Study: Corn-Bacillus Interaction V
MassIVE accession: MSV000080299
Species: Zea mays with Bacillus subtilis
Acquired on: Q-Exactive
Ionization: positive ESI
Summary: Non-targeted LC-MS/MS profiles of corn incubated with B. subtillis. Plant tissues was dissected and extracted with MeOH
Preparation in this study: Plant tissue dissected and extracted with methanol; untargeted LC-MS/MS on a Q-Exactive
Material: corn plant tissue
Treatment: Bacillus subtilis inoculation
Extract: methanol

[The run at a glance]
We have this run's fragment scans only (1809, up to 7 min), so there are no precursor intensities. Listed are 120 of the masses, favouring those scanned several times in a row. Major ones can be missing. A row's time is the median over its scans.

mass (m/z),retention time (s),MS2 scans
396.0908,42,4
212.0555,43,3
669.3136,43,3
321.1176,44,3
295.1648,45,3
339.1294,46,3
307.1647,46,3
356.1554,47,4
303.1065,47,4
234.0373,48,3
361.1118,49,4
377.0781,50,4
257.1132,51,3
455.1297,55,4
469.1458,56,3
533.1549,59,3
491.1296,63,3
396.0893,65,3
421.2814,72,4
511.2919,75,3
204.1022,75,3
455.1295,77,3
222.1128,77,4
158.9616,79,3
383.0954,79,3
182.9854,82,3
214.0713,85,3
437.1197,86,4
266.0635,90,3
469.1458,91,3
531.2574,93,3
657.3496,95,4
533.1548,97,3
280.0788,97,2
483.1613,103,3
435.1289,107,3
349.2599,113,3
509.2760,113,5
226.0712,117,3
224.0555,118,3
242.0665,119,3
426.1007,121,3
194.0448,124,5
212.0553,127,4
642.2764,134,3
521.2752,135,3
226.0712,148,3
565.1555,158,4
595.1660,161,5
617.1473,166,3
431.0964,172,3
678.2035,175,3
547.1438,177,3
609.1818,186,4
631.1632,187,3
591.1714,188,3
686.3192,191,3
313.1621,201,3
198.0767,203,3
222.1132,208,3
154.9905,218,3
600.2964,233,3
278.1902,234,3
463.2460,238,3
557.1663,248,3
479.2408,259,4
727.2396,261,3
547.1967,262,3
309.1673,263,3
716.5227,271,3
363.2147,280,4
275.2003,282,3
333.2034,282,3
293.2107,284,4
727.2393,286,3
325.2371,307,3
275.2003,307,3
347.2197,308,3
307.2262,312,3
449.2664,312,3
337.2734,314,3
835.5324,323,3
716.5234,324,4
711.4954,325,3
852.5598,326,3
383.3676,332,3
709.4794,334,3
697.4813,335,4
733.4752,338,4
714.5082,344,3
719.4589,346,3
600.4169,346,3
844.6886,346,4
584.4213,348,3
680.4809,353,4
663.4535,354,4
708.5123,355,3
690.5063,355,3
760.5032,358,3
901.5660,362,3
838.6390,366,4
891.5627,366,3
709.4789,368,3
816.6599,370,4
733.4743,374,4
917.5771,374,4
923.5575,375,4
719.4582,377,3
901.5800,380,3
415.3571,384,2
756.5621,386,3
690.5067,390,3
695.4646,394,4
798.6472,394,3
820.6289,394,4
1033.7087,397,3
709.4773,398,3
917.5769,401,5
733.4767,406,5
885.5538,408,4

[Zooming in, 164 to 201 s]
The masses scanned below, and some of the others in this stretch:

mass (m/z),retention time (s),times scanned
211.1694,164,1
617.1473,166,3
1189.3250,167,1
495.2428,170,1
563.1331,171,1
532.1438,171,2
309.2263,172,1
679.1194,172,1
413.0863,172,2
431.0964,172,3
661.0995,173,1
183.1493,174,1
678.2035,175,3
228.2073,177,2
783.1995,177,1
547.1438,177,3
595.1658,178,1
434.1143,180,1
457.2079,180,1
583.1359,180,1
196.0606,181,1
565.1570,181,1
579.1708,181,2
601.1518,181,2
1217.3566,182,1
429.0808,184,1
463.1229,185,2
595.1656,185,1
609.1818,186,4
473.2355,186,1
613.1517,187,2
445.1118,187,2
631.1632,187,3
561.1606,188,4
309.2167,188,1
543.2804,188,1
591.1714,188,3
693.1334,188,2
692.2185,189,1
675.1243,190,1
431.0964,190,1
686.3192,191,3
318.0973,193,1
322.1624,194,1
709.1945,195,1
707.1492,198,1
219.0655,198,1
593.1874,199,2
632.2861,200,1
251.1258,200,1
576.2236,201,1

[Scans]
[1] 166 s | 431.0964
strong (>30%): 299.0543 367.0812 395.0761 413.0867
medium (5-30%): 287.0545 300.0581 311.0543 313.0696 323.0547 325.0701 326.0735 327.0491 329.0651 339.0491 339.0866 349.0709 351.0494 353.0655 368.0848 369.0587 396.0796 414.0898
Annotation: Assigned ions: 395.0761 C21H15O8+, 299.0543 C16H11O6+. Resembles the [M+H-H2O]+ spectrum of a known compound (O=C1c2c(O)cc(O)cc2OC(c2ccc(O)c(OC3OC(CO)C(O)C(O)C3O)c2)C1O, m/z 449.1078); the precursor differs by -H2O. That gives C21H19O10+. The formula is firmer than the structure.

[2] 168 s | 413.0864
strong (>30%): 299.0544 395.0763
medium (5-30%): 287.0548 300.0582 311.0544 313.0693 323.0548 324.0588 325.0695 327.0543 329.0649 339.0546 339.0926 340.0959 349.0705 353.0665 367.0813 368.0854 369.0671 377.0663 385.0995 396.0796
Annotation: Fragments: 395.0763 C21H15O8+, 299.0544 C16H11O6+. Composition C21H17O9+; not identified further. Confidence 0.99.

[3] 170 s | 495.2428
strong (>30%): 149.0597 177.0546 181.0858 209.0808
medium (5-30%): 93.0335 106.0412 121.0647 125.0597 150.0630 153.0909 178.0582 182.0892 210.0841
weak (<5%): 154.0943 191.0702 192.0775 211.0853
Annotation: Ion formula probably C25H36NO9+. What was isolated is the M+1 isotope of that ion. Confidence 0.56.

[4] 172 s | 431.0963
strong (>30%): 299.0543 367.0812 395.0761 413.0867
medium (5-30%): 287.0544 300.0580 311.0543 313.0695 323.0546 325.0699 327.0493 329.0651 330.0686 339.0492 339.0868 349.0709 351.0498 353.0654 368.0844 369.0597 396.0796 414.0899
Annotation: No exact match. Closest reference: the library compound, O=C1c2c(O)cc(O)cc2OC(c2ccc(O)c(OC3OC(CO)C(O)C(O)C3O)c2)C1O ([M+H-H2O]+ 449.1078), shifted by -18.0106 (-H2O). Ion formula C21H19O10+. The link is tentative.

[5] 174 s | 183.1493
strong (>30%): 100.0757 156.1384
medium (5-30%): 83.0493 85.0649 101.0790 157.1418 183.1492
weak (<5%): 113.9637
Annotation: Fragment formulas: 156.1384 C9H18NO+, 100.0757 C5H10NO+, 85.0649 C5H9O+, 83.0493 C5H7O+. Likely formula C10H18N2O ([M+H]+, ion C10H19N2O+). Confidence 0.94.

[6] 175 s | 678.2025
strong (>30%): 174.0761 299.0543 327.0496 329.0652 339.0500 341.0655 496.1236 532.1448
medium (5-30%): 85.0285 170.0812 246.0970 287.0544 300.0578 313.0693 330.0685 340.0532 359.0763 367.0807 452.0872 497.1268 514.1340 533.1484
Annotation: Likely formula C31H35NO16 ([M+H]+, ion C31H36NO16+). Confidence 0.92.

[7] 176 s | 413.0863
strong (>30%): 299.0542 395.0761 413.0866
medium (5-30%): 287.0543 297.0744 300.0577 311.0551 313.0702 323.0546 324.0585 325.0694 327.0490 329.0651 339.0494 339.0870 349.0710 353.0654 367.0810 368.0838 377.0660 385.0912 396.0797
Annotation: Assigned product ions: 395.0761 C21H15O8+, 367.0810 C20H15O7+, 299.0542 C16H11O6+. Composition C21H17O9+; not identified further. Confidence 0.99.

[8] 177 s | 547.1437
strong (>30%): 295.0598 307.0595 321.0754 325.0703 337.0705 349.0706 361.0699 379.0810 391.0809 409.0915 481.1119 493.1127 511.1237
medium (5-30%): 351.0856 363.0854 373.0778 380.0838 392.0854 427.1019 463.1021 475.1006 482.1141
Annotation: Assigned product ions: 511.1237 C26H23O11+, 481.1119 C25H21O10+, 409.0915 C22H17O8+, 379.0810 C21H15O7+. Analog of Isoschaftoside (O=c1cc(-c2ccc(O)cc2)oc2c(C3OC(CO)C(O)C(O)C3O)c(O)c(C3OCC(O)C(O)C3O)c(O)c12); mass difference -18.0106, -H2O. Ion formula C26H27O13+. The formula is firmer than the structure.

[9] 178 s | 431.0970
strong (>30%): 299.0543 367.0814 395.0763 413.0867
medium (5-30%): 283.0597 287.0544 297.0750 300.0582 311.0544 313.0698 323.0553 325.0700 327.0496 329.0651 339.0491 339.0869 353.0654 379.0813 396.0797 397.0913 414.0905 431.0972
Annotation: Fragment formulas: 395.0763 C21H15O8+, 299.0543 C16H11O6+. Level 3: related to the [M+H-H2O]+ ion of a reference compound, O=C1c2c(O)cc(O)cc2OC(c2ccc(O)c(OC3OC(CO)C(O)C(O)C3O)c2)C1O, with -H2O (-18.0106 Da). That gives C21H19O10+. Treat the relationship as a lead only.

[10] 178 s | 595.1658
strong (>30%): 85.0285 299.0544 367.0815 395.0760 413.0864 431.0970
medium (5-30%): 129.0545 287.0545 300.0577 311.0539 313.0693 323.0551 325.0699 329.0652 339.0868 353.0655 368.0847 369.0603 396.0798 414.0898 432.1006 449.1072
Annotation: Assigned ions: 431.0970 C21H19O10+, 413.0864 C21H17O9+, 367.0815 C20H15O7+, 329.0652 C17H13O7+, 299.0544 C16H11O6+, 85.0285 C4H5O2+. Composition C27H31O15+; not identified further. Confidence 1.00.

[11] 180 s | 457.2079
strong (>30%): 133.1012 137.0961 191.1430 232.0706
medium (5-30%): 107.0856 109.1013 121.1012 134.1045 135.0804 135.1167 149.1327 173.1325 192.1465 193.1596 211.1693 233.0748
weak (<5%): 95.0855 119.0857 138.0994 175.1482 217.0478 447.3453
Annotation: Assigned product ions: 191.1430 C13H19O+, 137.0961 C9H13O+, 135.1167 C10H15+, 133.1012 C10H13+, 109.1013 C8H13+, 107.0856 C8H11+. Likely formula C22H32O10 ([M+H]+, ion C22H33O10+). Confidence 0.93. Likely class: Fatty Acyls.
Possible structures for C22H32O10 [M+H]+ (probability): CC1=CC(=O)CC(C)(C)C1C=CC(C)OC1OC(COC(=O)CC(=O)O)C(O)C(O)C1O (in silico): 0.21 | not listed: 0.79

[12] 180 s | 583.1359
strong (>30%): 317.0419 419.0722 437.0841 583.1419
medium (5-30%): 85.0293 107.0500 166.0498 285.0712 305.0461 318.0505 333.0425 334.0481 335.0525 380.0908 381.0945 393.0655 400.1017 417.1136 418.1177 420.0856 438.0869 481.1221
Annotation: Fragments with one fitting formula: 107.0500 C7H7O+, 85.0293 C4H5O2+.

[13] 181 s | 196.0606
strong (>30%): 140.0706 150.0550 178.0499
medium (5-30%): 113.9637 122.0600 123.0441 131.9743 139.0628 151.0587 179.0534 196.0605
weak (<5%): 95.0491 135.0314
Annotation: Assigned ions: 178.0499 C9H8NO3+, 150.0550 C8H8NO2+, 140.0706 C7H10NO2+, 122.0600 C7H8NO+. Likely formula C9H9NO4 ([M+H]+, ion C9H10NO4+). Confidence 0.98.
Possible structures for C9H9NO4 [M+H]+ (probability): 2-Hydroxy-7-methoxy-2H-1,4-benzoxazin-3(4H)-one, COc1ccc2c(c1)OC(O)C(=O)N2: 0.42 | not listed: 0.58

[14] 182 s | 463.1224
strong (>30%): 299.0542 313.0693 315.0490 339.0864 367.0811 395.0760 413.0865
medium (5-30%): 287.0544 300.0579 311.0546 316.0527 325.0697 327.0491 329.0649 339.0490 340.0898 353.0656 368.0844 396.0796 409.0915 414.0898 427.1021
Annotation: Peaks explained: 395.0760 C21H15O8+, 299.0542 C16H11O6+. Composition C22H23O11+; not identified further. Confidence 0.99.

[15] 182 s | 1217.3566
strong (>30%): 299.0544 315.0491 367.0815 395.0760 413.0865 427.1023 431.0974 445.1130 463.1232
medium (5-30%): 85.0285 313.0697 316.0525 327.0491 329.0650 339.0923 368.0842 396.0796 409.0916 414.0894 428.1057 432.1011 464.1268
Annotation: Fragment formulas: 463.1232 C22H23O11+, 395.0760 C21H15O8+, 315.0491 C16H11O7+. Composition C56H65O30+; not identified further. Confidence 0.96.

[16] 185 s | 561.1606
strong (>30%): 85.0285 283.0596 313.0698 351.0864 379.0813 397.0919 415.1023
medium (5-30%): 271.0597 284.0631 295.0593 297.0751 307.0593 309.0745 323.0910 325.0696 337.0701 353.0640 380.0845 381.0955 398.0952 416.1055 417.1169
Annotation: cassiaoccidentalin A, CC1OC(c2c(O)cc3oc(-c4ccc(O)cc4)cc(=O)c3c2O)C(OC2OC(C)C(O)C(O)C2O)C(=O)C1O or a close isomer (C27H28O13, [M+H]+). Confidence 0.92. Likely class: Flavonoids.
Possible structures for C27H28O13 [M+H]+ (probability): cassiaoccidentalin A, CC1OC(c2c(O)cc3oc(-c4ccc(O)cc4)cc(=O)c3c2O)C(OC2OC(C)C(O)C(O)C2O)C(=O)C1O: 0.17 | CC1OC(c2c(O)cc(O)c3c(=O)cc(-c4ccc(O)cc4)oc23)C(OC2OC(C)C(O)C(O)C2O)C(=O)C1O: 0.04 | not listed: 0.79

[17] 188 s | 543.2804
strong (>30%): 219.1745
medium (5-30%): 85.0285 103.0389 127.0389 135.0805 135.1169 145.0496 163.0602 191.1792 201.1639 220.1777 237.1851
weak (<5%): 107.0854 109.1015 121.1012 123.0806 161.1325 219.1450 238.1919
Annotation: Fragment formulas: 237.1851 C15H25O2+, 219.1745 C15H23O+, 127.0389 C6H7O3+. Composition C27H43O11+; not identified further. Confidence 1.00.

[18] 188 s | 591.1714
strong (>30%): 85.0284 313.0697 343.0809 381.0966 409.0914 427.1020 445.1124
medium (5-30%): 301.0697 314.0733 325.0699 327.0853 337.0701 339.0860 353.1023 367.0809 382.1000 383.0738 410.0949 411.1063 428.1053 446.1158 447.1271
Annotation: Assigned product ions: 427.1020 C22H19O9+, 409.0914 C22H17O8+, 313.0697 C17H13O6+. Likely formula C28H30O14 ([M+H]+, ion C28H31O14+). Confidence 0.97. Likely class: Flavonoids.
Possible structures for C28H30O14 [M+H]+ (probability): COc1cc(-c2cc(=O)c3c(O)c(C4OC(C)C(O)C(=O)C4OC4OC(C)C(O)C(O)C4O)c(O)cc3o2)ccc1O (in silico): 0.13 | not listed: 0.87

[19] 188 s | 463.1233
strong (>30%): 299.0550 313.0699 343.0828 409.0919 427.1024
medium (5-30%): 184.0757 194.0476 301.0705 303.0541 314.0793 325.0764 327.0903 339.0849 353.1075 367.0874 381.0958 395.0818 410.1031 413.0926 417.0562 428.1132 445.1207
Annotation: Assigned product ions: 427.1024 C22H19O9+, 409.0919 C22H17O8+, 381.0958 C21H17O7+, 343.0828 C18H15O7+, 313.0699 C17H13O6+, 299.0550 C16H11O6+. Composition C22H23O11+; not identified further. Confidence 1.00.

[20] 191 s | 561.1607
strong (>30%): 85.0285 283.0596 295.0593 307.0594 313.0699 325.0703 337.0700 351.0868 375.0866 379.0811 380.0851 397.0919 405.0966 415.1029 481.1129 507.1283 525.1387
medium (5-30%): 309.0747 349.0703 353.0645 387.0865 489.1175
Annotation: Precursor loses 2 H2O to 525.1387, 3 H2O to 507.1283, C6H10O4 to 415.1029. Assigned product ions: 397.0919 C21H17O8+, 379.0811 C21H15O7+, 283.0596 C16H11O5+. Likely cassiaoccidentalin A, CC1OC(c2c(O)cc3oc(-c4ccc(O)cc4)cc(=O)c3c2O)C(OC2OC(C)C(O)C(O)C2O)C(=O)C1O or a close isomer (C27H28O13, [M+H]+). Confidence 0.73. Likely class: Flavonoids.

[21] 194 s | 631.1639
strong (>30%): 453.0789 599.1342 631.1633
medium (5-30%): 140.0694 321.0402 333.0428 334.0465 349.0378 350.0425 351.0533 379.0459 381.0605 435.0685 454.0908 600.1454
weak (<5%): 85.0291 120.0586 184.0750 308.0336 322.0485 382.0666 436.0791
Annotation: Peaks explained: 599.1342 C27H28NaO14+, 453.0789 C21H18NaO10+, 435.0685 C21H16NaO9+. Likely formula C28H32O15 ([M+Na]+, ion C28H32NaO15+). Confidence 0.95.

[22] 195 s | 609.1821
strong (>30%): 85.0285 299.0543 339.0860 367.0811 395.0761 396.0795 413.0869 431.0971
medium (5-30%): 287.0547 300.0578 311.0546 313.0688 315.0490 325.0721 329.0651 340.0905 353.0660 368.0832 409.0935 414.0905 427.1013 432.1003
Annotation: Comes out with scan 21, and together they fit one molecule, C28H32O15, as [M+Na]+ there and [M+H]+ here. That would make the ion C28H33O15+.

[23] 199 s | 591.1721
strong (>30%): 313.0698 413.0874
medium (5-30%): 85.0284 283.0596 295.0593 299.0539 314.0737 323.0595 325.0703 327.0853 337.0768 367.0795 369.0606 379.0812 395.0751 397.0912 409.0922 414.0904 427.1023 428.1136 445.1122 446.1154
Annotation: Peaks explained: 413.0874 C21H17O9+, 313.0698 C17H13O6+. Likely formula C28H30O14 ([M+H]+, ion C28H31O14+). Confidence 0.76.

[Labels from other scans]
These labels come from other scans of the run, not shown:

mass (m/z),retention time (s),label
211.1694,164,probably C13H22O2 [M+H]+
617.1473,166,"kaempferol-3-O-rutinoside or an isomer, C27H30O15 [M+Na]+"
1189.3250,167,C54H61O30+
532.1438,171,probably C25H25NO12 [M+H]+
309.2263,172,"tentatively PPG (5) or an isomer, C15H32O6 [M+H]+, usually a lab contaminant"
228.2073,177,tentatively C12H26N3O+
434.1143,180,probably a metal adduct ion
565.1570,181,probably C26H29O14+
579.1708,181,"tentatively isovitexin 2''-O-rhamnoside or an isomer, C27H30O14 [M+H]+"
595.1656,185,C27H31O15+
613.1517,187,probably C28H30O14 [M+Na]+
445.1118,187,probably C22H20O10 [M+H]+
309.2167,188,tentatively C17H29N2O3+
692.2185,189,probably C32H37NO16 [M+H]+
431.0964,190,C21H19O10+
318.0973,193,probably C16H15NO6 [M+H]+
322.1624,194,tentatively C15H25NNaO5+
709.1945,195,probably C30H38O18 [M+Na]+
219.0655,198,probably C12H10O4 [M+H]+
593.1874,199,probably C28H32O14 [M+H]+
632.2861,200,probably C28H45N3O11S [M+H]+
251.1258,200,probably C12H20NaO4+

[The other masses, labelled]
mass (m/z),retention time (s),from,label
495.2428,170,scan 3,perhaps an isotope peak of C25H36NO9+
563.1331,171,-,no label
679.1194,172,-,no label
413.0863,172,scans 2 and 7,C21H17O9+
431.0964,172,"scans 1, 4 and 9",C21H19O10+
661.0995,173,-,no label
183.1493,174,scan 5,probably C10H18N2O [M+H]+
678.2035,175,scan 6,probably C31H35NO16 [M+H]+
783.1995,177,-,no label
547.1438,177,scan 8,C26H27O13+
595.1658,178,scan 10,C27H31O15+
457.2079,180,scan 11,probably C22H32O10 [M+H]+
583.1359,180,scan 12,no label
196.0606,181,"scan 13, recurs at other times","probably C9H9NO4 [M+H]+ (perhaps background, or a peak's tail)"
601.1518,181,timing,probably [M+Na]+ of the molecule that gives 579.1708 (tentatively isovitexin 2''-O-rhamnoside or an isomer)
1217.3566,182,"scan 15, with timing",probably [2M+H]+ of the molecule that gives 609.1818 (C28H32O15)
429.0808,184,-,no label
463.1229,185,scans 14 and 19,C22H23O11+
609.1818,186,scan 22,probably C28H32O15 [M+H]+
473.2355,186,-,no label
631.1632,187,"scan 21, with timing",probably [M+Na]+ of the molecule that gives 609.1818 (C28H32O15)
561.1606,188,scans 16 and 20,"cassiaoccidentalin A or an isomer, C27H28O13 [M+H]+"
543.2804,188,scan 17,C27H43O11+
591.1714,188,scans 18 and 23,probably C28H30O14 [M+H]+
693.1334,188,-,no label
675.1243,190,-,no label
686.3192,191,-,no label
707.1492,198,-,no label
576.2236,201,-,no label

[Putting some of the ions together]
- At 181 s, 2 masses probably come from one molecule, tentatively isovitexin 2''-O-rhamnoside or an isomer (C27H30O14): 579.1708 [M+H]+ and 601.1518 [M+Na]+.
- At 186 s, 3 masses probably come from one molecule, C28H32O15: 609.1818 [M+H]+, 631.1632 [M+Na]+ and 1217.3566 [2M+H]+.